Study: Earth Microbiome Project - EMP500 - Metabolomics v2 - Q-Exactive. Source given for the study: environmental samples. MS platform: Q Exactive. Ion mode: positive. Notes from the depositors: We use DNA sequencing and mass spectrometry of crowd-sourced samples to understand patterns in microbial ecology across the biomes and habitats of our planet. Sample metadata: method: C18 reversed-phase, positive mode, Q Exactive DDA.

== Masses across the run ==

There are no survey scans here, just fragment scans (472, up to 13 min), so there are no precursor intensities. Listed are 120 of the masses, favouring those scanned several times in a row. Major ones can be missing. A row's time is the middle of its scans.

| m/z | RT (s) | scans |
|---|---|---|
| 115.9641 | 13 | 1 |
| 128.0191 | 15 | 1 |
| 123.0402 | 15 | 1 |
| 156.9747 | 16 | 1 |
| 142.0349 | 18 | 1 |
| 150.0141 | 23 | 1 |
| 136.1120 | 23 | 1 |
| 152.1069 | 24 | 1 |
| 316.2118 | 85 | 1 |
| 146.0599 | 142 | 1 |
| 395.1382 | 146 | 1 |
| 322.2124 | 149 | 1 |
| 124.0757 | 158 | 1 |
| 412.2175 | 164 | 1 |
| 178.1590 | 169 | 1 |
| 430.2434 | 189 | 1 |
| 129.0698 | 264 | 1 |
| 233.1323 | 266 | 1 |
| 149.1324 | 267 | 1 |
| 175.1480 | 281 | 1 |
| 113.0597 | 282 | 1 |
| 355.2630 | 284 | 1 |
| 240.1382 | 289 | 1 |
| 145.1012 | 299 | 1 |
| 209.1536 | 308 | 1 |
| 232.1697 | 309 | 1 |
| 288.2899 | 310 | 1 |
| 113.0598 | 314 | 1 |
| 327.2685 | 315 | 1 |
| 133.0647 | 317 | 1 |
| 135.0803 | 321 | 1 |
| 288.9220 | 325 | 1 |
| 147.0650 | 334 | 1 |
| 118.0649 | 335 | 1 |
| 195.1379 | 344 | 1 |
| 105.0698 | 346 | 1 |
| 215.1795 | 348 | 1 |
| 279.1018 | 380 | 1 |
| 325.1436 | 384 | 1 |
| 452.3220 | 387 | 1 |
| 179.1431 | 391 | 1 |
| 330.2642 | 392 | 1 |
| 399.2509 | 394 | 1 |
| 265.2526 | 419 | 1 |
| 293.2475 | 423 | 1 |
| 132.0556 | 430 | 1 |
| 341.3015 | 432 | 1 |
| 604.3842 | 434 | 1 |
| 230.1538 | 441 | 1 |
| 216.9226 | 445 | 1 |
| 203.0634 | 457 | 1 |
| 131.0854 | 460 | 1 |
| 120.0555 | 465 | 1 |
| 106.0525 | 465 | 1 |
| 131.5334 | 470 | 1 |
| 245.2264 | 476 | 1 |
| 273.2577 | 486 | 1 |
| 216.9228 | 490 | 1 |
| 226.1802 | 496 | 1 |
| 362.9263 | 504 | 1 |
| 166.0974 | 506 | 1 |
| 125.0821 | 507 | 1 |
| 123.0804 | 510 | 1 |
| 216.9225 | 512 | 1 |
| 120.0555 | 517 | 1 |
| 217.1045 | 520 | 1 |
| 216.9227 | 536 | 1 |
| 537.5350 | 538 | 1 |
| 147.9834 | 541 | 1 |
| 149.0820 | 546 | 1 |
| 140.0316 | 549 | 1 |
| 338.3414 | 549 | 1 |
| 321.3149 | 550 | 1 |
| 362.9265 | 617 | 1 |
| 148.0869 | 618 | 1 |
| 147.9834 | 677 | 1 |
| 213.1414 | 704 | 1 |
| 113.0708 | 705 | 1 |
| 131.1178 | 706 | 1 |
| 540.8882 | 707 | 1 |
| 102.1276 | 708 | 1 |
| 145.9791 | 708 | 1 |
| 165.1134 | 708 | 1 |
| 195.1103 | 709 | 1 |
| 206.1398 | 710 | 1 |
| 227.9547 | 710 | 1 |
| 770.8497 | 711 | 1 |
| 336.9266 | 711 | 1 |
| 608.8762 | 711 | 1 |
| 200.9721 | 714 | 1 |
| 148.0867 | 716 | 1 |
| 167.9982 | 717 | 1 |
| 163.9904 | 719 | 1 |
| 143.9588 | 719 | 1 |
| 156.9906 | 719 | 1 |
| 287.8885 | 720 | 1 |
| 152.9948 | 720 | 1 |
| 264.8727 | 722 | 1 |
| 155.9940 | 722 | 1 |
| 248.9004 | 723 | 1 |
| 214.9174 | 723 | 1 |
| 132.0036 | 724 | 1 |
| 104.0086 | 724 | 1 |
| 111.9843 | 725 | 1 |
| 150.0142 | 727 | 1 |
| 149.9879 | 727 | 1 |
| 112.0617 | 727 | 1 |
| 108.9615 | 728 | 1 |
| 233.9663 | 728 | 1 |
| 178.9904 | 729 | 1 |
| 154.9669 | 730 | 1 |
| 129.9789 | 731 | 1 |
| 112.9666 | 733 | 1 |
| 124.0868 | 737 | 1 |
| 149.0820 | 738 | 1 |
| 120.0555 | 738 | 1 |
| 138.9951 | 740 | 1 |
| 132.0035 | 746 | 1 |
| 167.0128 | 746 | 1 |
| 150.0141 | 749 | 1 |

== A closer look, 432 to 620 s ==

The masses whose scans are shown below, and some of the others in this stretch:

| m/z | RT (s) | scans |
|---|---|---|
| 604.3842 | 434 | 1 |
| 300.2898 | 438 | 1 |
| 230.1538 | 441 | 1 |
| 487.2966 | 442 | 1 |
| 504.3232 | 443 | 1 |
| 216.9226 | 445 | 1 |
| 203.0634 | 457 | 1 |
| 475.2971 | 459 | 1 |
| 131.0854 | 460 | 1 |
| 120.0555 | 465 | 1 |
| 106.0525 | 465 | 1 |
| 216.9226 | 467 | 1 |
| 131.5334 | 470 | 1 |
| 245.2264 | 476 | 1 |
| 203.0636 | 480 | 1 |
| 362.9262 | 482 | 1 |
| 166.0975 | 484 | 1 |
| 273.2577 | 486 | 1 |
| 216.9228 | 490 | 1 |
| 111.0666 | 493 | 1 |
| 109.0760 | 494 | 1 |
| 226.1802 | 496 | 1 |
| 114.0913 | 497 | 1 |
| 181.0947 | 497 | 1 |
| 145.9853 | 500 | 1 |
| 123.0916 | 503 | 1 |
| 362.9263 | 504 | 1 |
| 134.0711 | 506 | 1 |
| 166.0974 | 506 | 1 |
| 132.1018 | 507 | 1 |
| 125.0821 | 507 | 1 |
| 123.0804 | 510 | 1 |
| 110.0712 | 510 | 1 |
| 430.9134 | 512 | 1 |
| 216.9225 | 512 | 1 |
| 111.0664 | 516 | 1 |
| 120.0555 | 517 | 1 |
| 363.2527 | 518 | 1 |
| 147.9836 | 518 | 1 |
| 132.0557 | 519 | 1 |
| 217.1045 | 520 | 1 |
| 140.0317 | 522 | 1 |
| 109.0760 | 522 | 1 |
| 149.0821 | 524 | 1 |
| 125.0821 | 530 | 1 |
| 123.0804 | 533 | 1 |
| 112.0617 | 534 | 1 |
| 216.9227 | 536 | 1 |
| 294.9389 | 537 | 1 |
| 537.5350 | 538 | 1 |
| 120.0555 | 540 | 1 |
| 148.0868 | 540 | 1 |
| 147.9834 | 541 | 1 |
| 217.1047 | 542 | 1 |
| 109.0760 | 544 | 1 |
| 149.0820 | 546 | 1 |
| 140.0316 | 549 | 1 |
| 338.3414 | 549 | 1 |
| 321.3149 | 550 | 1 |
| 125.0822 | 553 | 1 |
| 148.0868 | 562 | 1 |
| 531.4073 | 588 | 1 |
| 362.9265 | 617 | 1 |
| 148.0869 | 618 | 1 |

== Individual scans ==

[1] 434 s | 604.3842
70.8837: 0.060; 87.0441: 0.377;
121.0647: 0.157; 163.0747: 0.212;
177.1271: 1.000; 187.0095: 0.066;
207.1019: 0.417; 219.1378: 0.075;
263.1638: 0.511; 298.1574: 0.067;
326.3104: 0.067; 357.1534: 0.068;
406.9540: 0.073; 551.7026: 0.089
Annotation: Likely Cc1cc(CCC(=O)OCCOCCOCCOC(=O)CCc2cc(C)c(O)c(C(C)(C)C)c2)cc(C(C)(C)C)c1O (C34H50O8, [M+NH4]+). (p = 0.83).
Possible structures for C34H50O8 [M+NH4]+ (probability):
Cc1cc(CCC(=O)OCCOCCOCCOC(=O)CCc2cc(C)c(O)c(C(C)(C)C)c2)cc(C(C)(C)C)c1O: 83%
other: 17%
Peak formulas, by exact mass:
357.1534 C17H25O8+
263.1638 C16H23O3+
219.1378 C14H19O2+
207.1019 C12H15O3+
177.1271 C12H17O+
163.0747 C10H11O2+
121.0647 C8H9O+
87.0441 C4H7O2+

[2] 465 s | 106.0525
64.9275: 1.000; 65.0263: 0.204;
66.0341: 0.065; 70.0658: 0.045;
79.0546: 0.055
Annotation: Low-mass fragments fit 66.0341 C4H4N+.

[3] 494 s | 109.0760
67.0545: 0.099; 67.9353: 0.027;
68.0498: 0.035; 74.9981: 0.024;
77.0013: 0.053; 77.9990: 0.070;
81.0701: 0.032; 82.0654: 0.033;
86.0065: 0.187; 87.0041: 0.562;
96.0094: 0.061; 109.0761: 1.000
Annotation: Ion C6H9N2+, likely [M+H]+ of C6H8N2; structure open.

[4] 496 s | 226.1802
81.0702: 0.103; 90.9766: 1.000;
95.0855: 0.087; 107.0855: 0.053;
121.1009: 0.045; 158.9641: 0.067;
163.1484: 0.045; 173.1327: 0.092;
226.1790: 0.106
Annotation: Tentative composition C13H24NO2+. Much of the strong signal is not assigned to this ion.

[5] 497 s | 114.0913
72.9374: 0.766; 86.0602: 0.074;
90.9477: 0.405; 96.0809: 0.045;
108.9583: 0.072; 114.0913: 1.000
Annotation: Tentative composition C6H12NO+. Much of the strong signal is not assigned to this ion.

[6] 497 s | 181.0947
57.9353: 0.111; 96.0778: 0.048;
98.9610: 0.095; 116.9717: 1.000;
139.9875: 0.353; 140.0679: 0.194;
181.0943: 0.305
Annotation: Tentative composition C7H14N2NaO2+. Much of the strong signal is not assigned to this ion.

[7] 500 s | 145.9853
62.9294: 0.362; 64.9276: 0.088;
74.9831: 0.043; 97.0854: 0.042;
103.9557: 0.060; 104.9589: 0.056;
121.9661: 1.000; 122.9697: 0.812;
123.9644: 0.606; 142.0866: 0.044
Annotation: Reads as inorganic or metal-containing ion. (p = 0.80)

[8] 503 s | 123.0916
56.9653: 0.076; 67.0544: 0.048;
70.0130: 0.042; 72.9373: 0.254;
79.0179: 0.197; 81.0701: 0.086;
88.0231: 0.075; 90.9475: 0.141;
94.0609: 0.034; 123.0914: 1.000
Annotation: Reads as inorganic or metal-containing ion. A better scan would help confirm this. (p = 0.77)

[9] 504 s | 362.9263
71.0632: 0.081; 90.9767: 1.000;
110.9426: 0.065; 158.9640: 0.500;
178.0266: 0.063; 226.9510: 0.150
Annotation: Reads as salt cluster ion. (p = 0.94)

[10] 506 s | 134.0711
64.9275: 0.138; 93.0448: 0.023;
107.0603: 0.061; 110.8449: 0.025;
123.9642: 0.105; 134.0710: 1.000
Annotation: The ion is C7H8N3+.

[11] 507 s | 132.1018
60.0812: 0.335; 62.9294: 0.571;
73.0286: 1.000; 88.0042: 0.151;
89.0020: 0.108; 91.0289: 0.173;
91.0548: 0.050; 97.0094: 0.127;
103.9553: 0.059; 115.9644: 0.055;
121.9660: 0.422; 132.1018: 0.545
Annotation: Ion C6H14NO2+, likely [M]+ of C6H14NO2; structure open.

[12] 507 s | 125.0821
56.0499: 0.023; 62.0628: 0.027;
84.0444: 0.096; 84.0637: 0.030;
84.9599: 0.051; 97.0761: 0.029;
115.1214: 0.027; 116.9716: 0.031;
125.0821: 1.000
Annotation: Low-mass fragments fit 97.0761 C5H9N2+, 84.0444 C4H6NO+, 56.0499 C3H6N+.

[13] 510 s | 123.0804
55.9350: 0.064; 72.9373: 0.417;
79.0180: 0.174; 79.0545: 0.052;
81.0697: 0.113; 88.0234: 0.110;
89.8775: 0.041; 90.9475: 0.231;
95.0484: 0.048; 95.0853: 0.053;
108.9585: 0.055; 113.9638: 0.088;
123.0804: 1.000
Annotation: Ion C8H11O+, likely [M+H]+ of C8H10O; structure open.

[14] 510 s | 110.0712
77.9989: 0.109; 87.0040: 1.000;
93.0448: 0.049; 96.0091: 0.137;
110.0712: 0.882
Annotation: Ion C5H8N3+, likely [M+H]+ of C5H7N3; structure open. Much of the strong signal is not assigned to this ion.

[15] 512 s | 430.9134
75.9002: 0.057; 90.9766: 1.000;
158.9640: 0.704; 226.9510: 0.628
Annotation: Reads as salt cluster ion. (p = 0.84)

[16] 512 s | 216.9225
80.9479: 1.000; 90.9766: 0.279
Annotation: Probably not a sample metabolite as such: salt cluster ion, C2O2ClF3Na3+. A better scan would help confirm this. (p = 0.95)

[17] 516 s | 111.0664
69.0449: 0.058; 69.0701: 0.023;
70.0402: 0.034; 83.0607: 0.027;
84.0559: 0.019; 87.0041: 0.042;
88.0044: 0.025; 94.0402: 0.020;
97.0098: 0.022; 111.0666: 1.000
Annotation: The ion is C4H7N4+.

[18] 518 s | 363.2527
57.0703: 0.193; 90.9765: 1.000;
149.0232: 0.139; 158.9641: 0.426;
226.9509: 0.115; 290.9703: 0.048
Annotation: The ion is C20H36NaO4+. Much of the strong signal is not assigned to this ion.

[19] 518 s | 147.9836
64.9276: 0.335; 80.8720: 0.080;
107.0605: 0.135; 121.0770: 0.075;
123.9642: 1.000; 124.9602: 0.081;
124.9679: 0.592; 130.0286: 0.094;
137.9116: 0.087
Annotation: Reads as inorganic or metal-containing ion. (p = 0.80)

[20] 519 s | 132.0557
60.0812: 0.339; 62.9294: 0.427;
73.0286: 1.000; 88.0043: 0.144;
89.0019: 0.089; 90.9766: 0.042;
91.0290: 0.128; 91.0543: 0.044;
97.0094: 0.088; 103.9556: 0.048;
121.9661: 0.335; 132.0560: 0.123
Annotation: Tentative composition C7H6N3+. Another ion of the same compound would help confirm this. Much of the strong signal is not assigned to this ion.

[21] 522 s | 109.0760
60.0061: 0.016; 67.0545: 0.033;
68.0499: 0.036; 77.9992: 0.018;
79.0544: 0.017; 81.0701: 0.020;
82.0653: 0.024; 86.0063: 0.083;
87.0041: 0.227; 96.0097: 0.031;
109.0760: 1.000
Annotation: Ion C6H9N2+, likely [M+H]+ of C6H8N2; structure open.

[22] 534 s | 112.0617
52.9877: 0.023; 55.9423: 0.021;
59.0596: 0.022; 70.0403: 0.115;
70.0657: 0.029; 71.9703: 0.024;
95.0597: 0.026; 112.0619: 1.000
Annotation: [M+H]+ of C3H5N5; best candidate, uncertain: 1,3,5-Triazine-2,4-diamine, Nc1ncnc(N)n1.

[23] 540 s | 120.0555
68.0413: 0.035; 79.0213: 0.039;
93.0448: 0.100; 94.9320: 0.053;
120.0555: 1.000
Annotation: Ion C6H6N3+, likely [M+H]+ of C6H5N3; structure open.

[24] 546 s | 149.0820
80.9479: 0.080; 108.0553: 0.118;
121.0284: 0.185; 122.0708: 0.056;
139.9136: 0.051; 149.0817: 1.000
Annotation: The ion is C7H9N4+.

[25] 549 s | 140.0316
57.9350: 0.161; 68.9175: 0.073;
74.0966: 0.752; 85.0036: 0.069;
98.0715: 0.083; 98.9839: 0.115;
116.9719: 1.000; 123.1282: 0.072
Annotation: Not annotated.

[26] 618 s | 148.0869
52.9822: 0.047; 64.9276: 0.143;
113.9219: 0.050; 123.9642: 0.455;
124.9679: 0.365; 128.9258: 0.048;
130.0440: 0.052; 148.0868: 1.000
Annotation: Tentative composition C8H10N3+. The call may need more than this one scan.

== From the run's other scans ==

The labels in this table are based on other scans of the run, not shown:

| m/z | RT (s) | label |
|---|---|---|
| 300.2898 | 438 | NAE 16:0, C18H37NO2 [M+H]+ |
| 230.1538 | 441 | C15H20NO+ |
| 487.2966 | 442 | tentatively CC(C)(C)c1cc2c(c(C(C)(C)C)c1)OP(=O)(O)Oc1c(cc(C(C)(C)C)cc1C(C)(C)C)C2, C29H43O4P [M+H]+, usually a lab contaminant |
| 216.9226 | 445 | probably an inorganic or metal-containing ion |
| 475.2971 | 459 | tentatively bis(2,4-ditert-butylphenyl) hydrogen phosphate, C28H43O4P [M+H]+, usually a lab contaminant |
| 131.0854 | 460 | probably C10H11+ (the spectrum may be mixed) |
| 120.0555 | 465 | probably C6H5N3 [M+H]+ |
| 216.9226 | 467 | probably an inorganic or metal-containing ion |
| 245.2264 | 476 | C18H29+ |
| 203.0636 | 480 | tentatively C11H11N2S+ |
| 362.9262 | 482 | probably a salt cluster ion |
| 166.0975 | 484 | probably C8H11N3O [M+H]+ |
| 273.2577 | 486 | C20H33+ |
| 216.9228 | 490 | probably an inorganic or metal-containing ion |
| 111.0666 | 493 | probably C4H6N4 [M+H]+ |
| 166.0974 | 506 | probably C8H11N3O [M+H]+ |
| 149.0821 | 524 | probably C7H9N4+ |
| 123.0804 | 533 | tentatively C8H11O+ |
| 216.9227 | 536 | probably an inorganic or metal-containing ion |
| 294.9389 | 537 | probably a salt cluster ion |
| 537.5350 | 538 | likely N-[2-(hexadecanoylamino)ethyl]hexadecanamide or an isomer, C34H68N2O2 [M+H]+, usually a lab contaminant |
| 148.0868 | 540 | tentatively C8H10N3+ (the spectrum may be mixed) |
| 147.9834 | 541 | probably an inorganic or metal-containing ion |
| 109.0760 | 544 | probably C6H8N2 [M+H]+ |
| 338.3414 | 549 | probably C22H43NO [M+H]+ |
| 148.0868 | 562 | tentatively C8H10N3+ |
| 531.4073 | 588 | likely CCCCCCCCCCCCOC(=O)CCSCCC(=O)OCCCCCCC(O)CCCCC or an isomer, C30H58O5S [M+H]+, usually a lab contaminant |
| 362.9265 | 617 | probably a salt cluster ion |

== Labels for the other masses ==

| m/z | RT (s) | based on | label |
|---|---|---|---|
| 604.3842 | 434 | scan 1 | likely Cc1cc(CCC(=O)OCCOCCOCCOC(=O)CCc2cc(C)c(O)c(C(C)(C)C)c2)cc(C(C)(C)C)c1O, C34H50O8 [M+NH4]+, usually a lab contaminant |
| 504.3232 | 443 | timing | probably [M+NH4]+ of the molecule that gives 487.2966 (C29H43O4P), usually a lab contaminant |
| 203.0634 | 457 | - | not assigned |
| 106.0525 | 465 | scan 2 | not assigned |
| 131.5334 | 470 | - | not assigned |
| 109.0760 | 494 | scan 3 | probably C6H8N2 [M+H]+ |
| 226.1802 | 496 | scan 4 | tentatively C13H24NO2+ (the spectrum may be mixed) |
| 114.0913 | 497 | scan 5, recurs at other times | tentatively C6H12NO+ (the spectrum may be mixed) (perhaps background, or a peak's tail) |
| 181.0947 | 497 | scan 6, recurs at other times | tentatively C7H14N2NaO2+ (the spectrum may be mixed) (perhaps background, or a peak's tail) |
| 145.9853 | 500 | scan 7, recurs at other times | probably an inorganic or metal-containing ion (perhaps background, or a peak's tail) |
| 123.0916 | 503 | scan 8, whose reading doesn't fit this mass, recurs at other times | not assigned (perhaps background, or a peak's tail) |
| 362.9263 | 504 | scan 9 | probably a salt cluster ion |
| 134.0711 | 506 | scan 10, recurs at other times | probably C7H8N3+ (perhaps background, or a peak's tail) |
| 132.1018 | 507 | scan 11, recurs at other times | probably C6H14NO2 [M]+ (perhaps background, or a peak's tail) |
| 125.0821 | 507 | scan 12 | not assigned |
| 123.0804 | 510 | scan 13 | probably C8H10O [M+H]+ |
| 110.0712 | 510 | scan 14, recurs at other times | probably C5H7N3 [M+H]+ (the spectrum may be mixed) (perhaps background, or a peak's tail) |
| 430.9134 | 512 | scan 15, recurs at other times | probably a salt cluster ion (perhaps background, or a peak's tail) |
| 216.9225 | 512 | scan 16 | probably a salt cluster ion |
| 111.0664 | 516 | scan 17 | probably C4H7N4+ |
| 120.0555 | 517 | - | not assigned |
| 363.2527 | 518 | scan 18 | probably C20H36NaO4+ (the spectrum may be mixed) |
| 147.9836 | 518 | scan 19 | probably an inorganic or metal-containing ion |
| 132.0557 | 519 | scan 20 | tentatively C7H6N3+ (the spectrum may be mixed) |
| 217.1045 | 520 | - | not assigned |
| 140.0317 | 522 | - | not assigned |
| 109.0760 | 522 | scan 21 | probably C6H8N2 [M+H]+ |
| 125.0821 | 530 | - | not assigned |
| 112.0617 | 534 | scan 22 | tentatively 1,3,5-Triazine-2,4-diamine, C3H5N5 [M+H]+, usually a lab contaminant |
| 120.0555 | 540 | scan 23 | probably C6H5N3 [M+H]+ |
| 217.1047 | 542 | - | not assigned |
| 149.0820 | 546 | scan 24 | probably C7H9N4+ |
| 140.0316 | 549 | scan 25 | not assigned |
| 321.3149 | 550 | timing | probably [M+H-NH3]+ of the molecule that gives 338.3414 (C22H43NO) |
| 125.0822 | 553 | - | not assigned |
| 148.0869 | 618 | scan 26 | tentatively C8H10N3+ |

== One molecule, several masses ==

- At 442 s, 2 masses probably come from one molecule, tentatively CC(C)(C)c1cc2c(c(C(C)(C)C)c1)OP(=O)(O)Oc1c(cc(C(C)(C)C)cc1C(C)(C)C)C2 (C29H43O4P), usually a lab contaminant: 487.2966 [M+H]+ and 504.3232 [M+NH4]+.
- At 549 s, 2 masses probably come from one molecule, C22H43NO: 338.3414 [M+H]+ and 321.3149 [M+H-NH3]+.